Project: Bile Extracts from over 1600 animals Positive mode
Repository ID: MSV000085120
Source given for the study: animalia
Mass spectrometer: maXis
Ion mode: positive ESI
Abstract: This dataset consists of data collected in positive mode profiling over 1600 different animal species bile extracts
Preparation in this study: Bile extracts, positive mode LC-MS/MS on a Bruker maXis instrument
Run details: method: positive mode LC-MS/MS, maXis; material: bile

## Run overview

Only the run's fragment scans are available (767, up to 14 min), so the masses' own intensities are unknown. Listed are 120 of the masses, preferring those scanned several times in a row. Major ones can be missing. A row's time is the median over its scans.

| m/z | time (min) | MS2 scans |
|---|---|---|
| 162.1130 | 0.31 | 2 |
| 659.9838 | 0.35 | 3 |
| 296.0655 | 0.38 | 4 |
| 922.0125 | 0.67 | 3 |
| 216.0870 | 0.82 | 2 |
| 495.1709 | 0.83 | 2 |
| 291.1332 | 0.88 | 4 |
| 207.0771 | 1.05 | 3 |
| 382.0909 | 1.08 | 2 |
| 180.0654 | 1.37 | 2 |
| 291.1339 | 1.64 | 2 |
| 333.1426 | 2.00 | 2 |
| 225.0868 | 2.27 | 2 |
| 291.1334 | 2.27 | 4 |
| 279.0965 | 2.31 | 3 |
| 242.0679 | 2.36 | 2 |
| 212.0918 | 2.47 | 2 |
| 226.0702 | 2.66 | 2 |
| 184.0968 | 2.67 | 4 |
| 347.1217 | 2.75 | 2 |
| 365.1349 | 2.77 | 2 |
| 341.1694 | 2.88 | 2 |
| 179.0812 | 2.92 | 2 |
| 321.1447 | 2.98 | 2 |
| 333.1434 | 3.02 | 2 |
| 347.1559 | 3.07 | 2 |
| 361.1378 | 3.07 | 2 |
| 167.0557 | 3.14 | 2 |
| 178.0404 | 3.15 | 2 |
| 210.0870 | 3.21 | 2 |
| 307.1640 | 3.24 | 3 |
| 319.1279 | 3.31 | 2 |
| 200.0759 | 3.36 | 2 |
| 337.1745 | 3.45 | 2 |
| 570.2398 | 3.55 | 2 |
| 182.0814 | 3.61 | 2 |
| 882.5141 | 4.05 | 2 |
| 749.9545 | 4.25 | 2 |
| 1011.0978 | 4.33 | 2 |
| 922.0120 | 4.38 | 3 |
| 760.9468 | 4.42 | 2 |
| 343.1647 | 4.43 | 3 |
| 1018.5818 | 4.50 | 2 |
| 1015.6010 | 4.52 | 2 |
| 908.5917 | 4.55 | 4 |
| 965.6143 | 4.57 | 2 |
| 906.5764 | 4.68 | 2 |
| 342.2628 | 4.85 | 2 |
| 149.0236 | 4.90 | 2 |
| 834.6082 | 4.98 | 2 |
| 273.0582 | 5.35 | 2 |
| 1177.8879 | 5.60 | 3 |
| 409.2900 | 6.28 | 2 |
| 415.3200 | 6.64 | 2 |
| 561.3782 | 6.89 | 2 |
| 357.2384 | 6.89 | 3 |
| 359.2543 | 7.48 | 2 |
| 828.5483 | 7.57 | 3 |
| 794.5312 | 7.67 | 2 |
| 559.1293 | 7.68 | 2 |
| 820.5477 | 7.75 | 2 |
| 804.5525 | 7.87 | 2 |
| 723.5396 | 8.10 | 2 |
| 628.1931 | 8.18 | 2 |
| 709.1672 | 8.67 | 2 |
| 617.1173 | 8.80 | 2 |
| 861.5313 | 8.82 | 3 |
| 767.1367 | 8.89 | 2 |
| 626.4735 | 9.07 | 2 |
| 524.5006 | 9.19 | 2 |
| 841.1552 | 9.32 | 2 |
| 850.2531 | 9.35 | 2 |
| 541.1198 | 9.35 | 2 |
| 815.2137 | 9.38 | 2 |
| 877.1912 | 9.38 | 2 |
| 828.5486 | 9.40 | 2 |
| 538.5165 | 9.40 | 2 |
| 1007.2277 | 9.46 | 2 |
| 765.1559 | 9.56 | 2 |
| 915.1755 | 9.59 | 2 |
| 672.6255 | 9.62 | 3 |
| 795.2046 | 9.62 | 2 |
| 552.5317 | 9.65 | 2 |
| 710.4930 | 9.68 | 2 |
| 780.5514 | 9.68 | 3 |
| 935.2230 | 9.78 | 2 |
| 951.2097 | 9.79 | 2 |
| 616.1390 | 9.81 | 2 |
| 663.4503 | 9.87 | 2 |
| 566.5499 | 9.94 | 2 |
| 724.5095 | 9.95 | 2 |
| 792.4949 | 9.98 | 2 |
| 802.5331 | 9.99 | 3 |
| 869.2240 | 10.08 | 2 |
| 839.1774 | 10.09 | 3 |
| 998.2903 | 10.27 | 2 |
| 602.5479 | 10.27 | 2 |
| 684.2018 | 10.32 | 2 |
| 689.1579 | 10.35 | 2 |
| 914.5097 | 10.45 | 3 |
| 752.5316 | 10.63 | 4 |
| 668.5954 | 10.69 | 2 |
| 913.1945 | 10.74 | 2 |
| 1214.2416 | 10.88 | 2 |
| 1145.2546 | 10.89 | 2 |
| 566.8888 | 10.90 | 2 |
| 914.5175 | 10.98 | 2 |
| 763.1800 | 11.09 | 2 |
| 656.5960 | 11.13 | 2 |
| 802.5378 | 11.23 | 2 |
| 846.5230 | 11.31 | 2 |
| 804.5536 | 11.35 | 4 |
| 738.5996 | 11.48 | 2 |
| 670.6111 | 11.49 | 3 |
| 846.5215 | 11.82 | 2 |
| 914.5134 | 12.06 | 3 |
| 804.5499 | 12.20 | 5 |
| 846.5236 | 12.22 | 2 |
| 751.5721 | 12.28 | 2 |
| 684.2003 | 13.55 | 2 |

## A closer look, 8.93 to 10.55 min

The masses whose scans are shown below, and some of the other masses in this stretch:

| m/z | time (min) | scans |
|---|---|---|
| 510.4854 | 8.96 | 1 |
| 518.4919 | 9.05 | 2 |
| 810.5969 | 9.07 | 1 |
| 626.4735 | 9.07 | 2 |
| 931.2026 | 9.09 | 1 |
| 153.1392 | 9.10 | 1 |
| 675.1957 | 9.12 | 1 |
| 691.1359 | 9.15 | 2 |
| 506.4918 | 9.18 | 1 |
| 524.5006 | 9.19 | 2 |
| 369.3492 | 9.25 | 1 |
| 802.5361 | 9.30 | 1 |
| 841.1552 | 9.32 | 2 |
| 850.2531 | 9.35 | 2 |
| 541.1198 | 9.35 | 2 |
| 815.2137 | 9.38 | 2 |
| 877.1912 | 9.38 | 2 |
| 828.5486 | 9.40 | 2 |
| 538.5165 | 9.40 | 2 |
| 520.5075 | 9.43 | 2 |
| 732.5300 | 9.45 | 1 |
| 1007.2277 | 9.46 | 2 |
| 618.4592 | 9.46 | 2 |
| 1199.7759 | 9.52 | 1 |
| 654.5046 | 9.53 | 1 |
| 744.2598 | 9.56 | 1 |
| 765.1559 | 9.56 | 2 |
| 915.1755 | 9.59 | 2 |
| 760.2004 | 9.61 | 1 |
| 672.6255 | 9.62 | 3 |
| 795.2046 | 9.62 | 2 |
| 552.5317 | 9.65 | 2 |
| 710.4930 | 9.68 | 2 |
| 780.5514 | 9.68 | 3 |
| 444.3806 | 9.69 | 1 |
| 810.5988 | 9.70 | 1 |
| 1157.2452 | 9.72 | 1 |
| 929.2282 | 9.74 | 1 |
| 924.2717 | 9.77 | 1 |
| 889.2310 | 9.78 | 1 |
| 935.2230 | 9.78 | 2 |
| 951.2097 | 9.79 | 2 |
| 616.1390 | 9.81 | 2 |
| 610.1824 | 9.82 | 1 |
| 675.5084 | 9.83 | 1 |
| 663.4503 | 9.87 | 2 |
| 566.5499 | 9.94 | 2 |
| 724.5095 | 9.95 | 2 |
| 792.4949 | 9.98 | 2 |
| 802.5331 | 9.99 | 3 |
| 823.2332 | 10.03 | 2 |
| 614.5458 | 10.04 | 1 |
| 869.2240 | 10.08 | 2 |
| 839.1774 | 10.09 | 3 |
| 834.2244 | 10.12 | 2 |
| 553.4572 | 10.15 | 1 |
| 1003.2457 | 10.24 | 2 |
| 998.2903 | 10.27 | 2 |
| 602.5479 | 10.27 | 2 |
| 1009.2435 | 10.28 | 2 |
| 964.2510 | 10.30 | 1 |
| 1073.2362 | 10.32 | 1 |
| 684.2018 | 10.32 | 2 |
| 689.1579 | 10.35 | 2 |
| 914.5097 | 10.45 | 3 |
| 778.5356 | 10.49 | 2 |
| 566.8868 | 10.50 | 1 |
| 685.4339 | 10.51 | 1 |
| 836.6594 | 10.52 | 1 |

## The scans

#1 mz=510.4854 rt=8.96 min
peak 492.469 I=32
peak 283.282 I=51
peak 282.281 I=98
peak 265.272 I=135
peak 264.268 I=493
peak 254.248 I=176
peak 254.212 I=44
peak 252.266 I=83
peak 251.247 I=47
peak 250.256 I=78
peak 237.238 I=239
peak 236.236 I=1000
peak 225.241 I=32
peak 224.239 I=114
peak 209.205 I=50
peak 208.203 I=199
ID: [M+H]+ of Cer 32:1;O2, C32H63NO3 (rule-based lipid annotation).
Peaks: m/z 224.239 C15H30N+; m/z 236.236 C16H30N+; m/z 252.266 C17H34N+; m/z 254.212 C15H28NO2+; m/z 254.248 C16H32NO+; m/z 264.268 C18H34N+; m/z 282.281 C18H36NO+

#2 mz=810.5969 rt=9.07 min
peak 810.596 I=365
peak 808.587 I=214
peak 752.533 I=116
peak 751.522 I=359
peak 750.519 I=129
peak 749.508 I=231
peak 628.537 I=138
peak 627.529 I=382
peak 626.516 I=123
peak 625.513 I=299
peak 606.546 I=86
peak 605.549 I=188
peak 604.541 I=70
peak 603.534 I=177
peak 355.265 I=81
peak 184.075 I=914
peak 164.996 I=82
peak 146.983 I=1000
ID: Ion formula C44H86NNaO8P+; adduct and structure open. (p = 0.95).
Peaks: m/z 355.265 C24H35O2+; m/z 751.522 C41H77NaO8P+ loss of C3H9N; m/z 810.596 C44H86NNaO8P+ precursor

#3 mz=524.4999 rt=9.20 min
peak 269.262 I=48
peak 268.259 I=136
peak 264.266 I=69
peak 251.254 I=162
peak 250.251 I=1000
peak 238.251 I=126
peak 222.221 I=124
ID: C33H66NO3+; most likely C33H65NO3 as [M+H]+. No structure assigned. (p = 0.99). Likely class: Sphingolipids.
Peaks: m/z 222.221 C15H28N+; m/z 238.251 C16H32N+; m/z 250.251 C17H32N+; m/z 264.266 C18H34N+

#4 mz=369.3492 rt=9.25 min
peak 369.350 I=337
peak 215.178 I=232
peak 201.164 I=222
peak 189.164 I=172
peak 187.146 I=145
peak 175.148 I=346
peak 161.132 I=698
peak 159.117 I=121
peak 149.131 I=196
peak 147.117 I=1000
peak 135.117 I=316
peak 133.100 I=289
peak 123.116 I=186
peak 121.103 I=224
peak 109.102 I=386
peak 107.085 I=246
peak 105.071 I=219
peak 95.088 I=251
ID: Ion formula C27H45+; adduct and structure open. (p = 1.00).
Peaks: m/z 105.071 C8H9+; m/z 107.085 C8H11+; m/z 109.102 C8H13+; m/z 121.103 C9H13+; m/z 123.116 C9H15+; m/z 133.100 C10H13+; m/z 135.117 C10H15+; m/z 147.117 C11H15+; m/z 149.131 C11H17+; m/z 159.117 C12H15+; m/z 161.132 C12H17+; m/z 175.148 C13H19+; m/z 187.146 C14H19+; m/z 189.164 C14H21+; m/z 201.164 C15H21+; m/z 215.178 C16H23+; m/z 369.350 C27H45+ precursor

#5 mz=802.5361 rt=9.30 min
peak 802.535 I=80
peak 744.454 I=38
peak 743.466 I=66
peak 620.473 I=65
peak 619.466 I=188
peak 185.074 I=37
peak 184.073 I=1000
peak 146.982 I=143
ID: Ion formula C44H78NNaO8P+; adduct and structure open. (p = 0.94).
Peaks: m/z 743.466 C41H69NaO8P+ loss of C3H9N; m/z 802.535 C44H78NNaO8P+ precursor

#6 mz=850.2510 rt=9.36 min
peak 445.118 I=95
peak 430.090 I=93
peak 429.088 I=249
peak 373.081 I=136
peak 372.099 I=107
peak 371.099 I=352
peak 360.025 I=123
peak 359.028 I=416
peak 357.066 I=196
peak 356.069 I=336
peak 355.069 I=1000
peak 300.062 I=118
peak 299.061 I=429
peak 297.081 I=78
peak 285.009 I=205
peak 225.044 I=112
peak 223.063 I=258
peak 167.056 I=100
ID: Likely siloxane background ion. (p = 0.95)

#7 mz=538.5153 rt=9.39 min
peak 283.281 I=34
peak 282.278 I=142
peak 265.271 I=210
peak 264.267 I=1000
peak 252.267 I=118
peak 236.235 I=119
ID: The fragments point to ceramide: Cer 18:1;O2/16:0, C34H67NO3, [M+H]+. Double-bond positions are not determined.
Peaks: m/z 236.235 C16H30N+; m/z 252.267 C17H34N+; m/z 264.267 C18H34N+; m/z 282.278 C18H36NO+

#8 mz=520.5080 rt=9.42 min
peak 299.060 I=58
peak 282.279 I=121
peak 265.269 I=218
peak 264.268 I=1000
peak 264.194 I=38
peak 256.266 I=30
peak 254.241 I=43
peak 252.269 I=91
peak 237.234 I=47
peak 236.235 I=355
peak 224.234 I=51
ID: Appears at about the same time as scan 7, and together they fit one molecule, C34H67NO3, as [M+H]+ there and [M+H-H2O]+ here. ceramide; Cer 34:1;O2; C34H67NO3; [M+H-H2O]+.
Peaks: m/z 224.234 C15H30N+; m/z 236.235 C16H30N+; m/z 252.269 C17H34N+; m/z 264.268 C18H34N+; m/z 282.279 C18H36NO+

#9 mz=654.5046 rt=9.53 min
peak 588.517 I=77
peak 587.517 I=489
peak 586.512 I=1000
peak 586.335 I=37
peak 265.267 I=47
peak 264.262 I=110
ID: Likely inorganic or metal-containing ion. (p = 0.80)

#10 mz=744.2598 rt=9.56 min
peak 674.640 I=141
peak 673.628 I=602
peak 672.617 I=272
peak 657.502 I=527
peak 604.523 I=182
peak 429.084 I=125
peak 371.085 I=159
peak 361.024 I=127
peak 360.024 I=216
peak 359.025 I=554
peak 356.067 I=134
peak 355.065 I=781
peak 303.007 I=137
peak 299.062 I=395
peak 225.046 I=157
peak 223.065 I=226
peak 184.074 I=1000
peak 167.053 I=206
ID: Likely siloxane background ion. This scan alone may not settle the call. (p = 0.91)

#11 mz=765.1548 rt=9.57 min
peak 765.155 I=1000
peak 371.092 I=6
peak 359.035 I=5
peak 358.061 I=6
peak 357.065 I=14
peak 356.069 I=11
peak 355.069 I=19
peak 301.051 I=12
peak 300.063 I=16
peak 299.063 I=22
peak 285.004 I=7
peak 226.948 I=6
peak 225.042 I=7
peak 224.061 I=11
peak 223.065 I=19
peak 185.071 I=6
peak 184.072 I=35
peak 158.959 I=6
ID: Likely siloxane background ion. (p = 0.95)

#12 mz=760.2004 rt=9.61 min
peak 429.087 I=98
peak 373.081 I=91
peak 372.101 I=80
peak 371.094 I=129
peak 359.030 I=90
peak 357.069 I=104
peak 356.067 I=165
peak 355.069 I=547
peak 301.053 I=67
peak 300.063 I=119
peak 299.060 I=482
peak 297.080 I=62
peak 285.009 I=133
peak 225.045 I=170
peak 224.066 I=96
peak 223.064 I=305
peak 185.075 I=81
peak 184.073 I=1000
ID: Likely siloxane background ion. (p = 0.95)

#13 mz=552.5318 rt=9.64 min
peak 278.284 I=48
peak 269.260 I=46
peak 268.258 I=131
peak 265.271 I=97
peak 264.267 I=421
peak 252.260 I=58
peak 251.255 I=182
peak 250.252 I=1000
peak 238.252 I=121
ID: C35H70NO3+; most likely C35H69NO3 as [M+H]+. No structure assigned. (p = 0.97).
Peaks: m/z 238.252 C16H32N+; m/z 250.252 C17H32N+; m/z 264.267 C18H34N+; m/z 278.284 C19H36N+

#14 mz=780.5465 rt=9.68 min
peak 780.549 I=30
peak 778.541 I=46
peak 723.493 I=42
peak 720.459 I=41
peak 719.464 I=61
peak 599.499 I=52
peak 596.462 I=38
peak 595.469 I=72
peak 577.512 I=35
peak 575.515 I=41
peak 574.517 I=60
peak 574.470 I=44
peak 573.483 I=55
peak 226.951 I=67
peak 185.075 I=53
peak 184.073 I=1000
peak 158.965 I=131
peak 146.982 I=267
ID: C44H79NO8P+; most likely C44H78NO8P as [M+H]+. No structure assigned. (p = 0.92).
Peaks: m/z 574.517 C37H68NO3+; m/z 723.493 C41H72O8P+ loss of C3H7N

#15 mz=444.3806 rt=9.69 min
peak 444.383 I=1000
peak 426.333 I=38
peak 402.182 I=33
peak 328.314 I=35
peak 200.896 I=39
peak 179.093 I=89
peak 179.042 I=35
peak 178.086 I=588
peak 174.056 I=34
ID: Ion formula probably C29H50NO2+. This scan alone may not settle the call. (p = 0.70).
Peaks: m/z 178.086 C10H12NO2+; m/z 444.383 C29H50NO2+ precursor
Possible structures for C29H49NO2 [M+H]+ (probability): Cc1c(C)c2c(c(C)c1N=O)CCC(C)(CCCC(C)CCCC(C)CCCC(C)C)O2: 0.30; other: 0.70

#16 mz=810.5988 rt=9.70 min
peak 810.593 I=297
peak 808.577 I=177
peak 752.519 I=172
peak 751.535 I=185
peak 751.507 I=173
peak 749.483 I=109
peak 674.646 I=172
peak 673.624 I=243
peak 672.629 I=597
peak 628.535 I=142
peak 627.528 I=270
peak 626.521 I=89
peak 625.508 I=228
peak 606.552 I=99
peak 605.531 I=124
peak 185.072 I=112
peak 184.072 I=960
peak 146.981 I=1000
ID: Ion formula probably C46H85NO8P+. (p = 0.76).
Peaks: m/z 184.072 C5H15NO4P+; m/z 606.552 C35H77NO4P+; m/z 672.629 C44H82NO3+; m/z 674.646 C44H84NO3+; m/z 752.519 C42H75NO8P+ loss of C4H10; m/z 810.593 C46H85NO8P+ precursor

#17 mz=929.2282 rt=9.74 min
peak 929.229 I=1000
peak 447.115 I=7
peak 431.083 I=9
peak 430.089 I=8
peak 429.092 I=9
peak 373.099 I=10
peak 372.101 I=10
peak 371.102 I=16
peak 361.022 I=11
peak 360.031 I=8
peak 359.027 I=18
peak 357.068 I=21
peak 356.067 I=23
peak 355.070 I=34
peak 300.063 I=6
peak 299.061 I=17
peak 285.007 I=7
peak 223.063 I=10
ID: Likely siloxane background ion. (p = 0.95)

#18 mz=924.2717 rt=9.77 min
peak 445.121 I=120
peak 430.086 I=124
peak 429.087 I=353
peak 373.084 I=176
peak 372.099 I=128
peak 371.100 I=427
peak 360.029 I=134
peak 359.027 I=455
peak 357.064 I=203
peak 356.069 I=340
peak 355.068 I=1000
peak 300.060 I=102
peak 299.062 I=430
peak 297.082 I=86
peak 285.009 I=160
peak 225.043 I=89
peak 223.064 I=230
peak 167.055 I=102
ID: Likely siloxane background ion. (p = 0.95)

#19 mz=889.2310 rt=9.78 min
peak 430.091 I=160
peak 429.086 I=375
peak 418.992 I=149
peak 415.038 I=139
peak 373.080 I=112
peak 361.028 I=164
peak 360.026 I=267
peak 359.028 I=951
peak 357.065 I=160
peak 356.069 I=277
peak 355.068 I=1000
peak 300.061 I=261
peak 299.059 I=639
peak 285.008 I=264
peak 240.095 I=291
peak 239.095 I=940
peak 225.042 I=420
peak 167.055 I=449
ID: Likely siloxane background ion. (p = 0.95)

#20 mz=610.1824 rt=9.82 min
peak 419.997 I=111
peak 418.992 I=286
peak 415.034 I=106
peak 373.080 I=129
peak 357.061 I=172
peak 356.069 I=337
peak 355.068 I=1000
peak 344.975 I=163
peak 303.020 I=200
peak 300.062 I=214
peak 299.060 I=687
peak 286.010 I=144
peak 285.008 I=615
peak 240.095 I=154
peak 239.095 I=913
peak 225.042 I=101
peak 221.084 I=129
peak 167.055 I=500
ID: Likely siloxane background ion. (p = 0.95)

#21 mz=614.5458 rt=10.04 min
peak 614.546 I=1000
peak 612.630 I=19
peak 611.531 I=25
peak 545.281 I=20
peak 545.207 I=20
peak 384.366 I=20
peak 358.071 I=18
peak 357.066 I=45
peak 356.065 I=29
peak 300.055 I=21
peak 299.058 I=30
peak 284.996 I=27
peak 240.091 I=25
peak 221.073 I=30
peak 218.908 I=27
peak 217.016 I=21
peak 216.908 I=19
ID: Ion formula probably C38H73NNaO3+. Another ion of the same compound would help confirm this.

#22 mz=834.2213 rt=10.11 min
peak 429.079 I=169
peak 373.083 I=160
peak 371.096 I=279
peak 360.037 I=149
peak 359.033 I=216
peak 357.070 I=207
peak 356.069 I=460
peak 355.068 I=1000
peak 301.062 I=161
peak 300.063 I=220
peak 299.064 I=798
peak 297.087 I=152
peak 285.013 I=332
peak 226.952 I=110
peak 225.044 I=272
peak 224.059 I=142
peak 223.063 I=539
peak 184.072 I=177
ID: Likely siloxane background ion. (p = 0.95)

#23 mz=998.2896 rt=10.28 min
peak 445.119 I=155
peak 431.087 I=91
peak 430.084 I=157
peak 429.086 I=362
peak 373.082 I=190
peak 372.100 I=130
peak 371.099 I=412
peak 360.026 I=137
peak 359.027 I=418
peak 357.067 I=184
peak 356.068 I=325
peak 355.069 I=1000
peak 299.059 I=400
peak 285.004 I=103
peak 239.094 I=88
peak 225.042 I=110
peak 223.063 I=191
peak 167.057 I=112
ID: Likely siloxane background ion. (p = 0.95)

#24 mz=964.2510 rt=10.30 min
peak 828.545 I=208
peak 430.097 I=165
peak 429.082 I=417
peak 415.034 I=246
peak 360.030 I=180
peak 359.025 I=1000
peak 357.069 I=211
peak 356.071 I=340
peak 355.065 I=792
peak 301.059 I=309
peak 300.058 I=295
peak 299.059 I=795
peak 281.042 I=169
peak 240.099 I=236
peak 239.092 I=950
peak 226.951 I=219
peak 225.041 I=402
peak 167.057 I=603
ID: Likely siloxane background ion. (p = 0.95)

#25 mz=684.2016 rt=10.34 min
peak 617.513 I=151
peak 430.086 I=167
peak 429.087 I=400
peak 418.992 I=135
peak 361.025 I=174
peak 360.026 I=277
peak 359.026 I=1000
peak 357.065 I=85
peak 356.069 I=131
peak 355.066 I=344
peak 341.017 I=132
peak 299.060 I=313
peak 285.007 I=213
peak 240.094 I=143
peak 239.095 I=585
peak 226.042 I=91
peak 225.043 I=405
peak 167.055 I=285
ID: Likely siloxane background ion. (p = 0.95)

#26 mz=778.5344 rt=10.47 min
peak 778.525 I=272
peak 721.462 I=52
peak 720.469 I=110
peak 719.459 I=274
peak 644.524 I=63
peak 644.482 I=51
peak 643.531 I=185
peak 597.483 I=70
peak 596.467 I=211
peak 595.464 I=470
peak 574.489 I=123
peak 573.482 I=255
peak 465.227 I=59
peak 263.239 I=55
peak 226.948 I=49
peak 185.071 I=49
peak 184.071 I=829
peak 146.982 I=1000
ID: Ion formula probably C42H78NNaO8P+. (p = 0.87).
Peaks: m/z 146.982 C2H5NaO4P+; m/z 263.239 C18H31O+; m/z 719.459 C39H69NaO8P+ loss of C3H9N; m/z 778.525 C42H78NNaO8P+ precursor

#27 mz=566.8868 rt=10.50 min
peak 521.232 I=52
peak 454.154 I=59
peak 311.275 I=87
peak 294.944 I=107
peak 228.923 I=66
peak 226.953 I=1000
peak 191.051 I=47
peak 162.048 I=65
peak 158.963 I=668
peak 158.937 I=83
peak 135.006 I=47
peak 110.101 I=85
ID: Likely salt cluster ion. (p = 0.80)

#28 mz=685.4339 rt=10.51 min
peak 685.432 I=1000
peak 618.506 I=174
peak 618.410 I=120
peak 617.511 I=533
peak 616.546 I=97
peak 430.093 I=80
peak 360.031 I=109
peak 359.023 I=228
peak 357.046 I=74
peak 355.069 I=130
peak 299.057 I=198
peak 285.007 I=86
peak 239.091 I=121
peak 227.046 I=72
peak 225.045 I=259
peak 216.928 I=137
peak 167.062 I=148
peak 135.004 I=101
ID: Likely siloxane background ion. This scan alone may not settle the call. (p = 0.92)

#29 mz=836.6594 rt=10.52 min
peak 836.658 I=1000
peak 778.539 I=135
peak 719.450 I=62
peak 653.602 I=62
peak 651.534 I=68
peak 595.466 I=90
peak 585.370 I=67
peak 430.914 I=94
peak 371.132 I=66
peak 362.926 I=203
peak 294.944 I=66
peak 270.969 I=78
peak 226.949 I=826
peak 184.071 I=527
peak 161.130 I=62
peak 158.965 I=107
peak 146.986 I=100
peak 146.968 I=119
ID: Ion formula probably C49H91NO7P+. This scan alone may not settle the call.

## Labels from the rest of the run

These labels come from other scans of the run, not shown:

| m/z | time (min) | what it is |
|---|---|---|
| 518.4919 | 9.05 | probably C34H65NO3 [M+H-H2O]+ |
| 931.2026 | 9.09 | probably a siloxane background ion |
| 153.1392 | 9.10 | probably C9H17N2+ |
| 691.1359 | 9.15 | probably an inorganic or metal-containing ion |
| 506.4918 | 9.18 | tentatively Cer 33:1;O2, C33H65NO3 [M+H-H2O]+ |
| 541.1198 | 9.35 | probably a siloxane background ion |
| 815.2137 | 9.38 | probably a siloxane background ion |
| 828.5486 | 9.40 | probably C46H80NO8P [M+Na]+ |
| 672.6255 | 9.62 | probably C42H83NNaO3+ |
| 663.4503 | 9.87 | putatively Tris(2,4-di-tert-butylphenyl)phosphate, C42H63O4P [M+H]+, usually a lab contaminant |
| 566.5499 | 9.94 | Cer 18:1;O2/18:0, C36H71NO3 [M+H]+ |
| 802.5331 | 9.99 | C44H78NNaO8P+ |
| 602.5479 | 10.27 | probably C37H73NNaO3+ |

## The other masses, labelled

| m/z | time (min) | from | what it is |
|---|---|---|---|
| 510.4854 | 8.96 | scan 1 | Cer 32:1;O2, C32H63NO3 [M+H]+ |
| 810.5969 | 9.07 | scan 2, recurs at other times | C44H86NNaO8P+ (perhaps background, or a peak's tail) |
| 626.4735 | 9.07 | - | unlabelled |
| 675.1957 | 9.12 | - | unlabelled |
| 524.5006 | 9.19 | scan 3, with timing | probably [M+H]+ of the molecule that gives 506.4918 (tentatively Cer 33:1;O2) |
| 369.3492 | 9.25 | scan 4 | C27H45+ |
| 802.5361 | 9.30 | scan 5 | C44H78NNaO8P+ |
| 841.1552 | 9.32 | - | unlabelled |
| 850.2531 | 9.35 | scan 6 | probably a siloxane background ion |
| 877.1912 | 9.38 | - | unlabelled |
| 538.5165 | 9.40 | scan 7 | Cer 18:1;O2/16:0, C34H67NO3 [M+H]+ |
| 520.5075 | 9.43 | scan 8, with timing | probably [M+H-H2O]+ of the molecule that gives 538.5165 (Cer 18:1;O2/16:0) |
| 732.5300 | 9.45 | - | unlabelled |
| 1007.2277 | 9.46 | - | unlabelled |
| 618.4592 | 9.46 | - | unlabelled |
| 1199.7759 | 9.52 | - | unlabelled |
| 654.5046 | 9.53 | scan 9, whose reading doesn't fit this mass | unlabelled |
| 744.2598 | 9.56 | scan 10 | probably a siloxane background ion |
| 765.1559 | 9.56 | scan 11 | probably a siloxane background ion |
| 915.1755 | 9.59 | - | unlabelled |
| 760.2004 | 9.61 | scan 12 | probably a siloxane background ion |
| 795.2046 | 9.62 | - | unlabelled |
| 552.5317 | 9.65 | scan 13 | probably C35H69NO3 [M+H]+ |
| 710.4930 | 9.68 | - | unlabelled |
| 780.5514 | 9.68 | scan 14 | probably C44H78NO8P [M+H]+ |
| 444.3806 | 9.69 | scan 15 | tentatively C29H50NO2+ |
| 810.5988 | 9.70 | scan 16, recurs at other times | tentatively C46H85NO8P+ (perhaps background, or a peak's tail) |
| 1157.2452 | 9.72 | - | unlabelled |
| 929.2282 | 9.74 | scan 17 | probably a siloxane background ion |
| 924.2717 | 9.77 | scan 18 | probably a siloxane background ion |
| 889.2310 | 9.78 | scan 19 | probably a siloxane background ion |
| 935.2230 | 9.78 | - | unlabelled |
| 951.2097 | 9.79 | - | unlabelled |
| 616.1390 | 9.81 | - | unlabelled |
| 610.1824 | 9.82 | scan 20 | probably a siloxane background ion |
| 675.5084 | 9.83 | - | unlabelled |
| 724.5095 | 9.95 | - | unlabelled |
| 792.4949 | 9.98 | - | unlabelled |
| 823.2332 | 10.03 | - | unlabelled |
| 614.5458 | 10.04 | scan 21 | tentatively C38H73NNaO3+ |
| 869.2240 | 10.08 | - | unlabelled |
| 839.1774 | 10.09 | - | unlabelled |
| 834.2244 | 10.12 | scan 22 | probably a siloxane background ion |
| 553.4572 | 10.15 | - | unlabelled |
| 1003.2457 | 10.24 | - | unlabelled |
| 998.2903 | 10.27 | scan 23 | probably a siloxane background ion |
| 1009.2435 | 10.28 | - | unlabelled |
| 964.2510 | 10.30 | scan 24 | probably a siloxane background ion |
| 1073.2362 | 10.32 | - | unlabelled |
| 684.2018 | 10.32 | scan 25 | probably a siloxane background ion |
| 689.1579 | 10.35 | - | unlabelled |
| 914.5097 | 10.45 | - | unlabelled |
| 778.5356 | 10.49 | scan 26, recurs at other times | tentatively C42H78NNaO8P+ (perhaps background, or a peak's tail) |
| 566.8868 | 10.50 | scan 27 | probably a salt cluster ion |
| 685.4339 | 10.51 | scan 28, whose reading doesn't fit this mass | unlabelled |
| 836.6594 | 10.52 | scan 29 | tentatively C49H91NO7P+ |

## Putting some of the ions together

- At 9.18 min, 2 masses probably come from one molecule, tentatively Cer 33:1;O2 (C33H65NO3): 506.4918 [M+H-H2O]+ and 524.5006 [M+H]+.
- At 9.40 min, 2 masses probably come from one molecule, Cer 18:1;O2/16:0 (C34H67NO3): 538.5165 [M+H]+ and 520.5075 [M+H-H2O]+.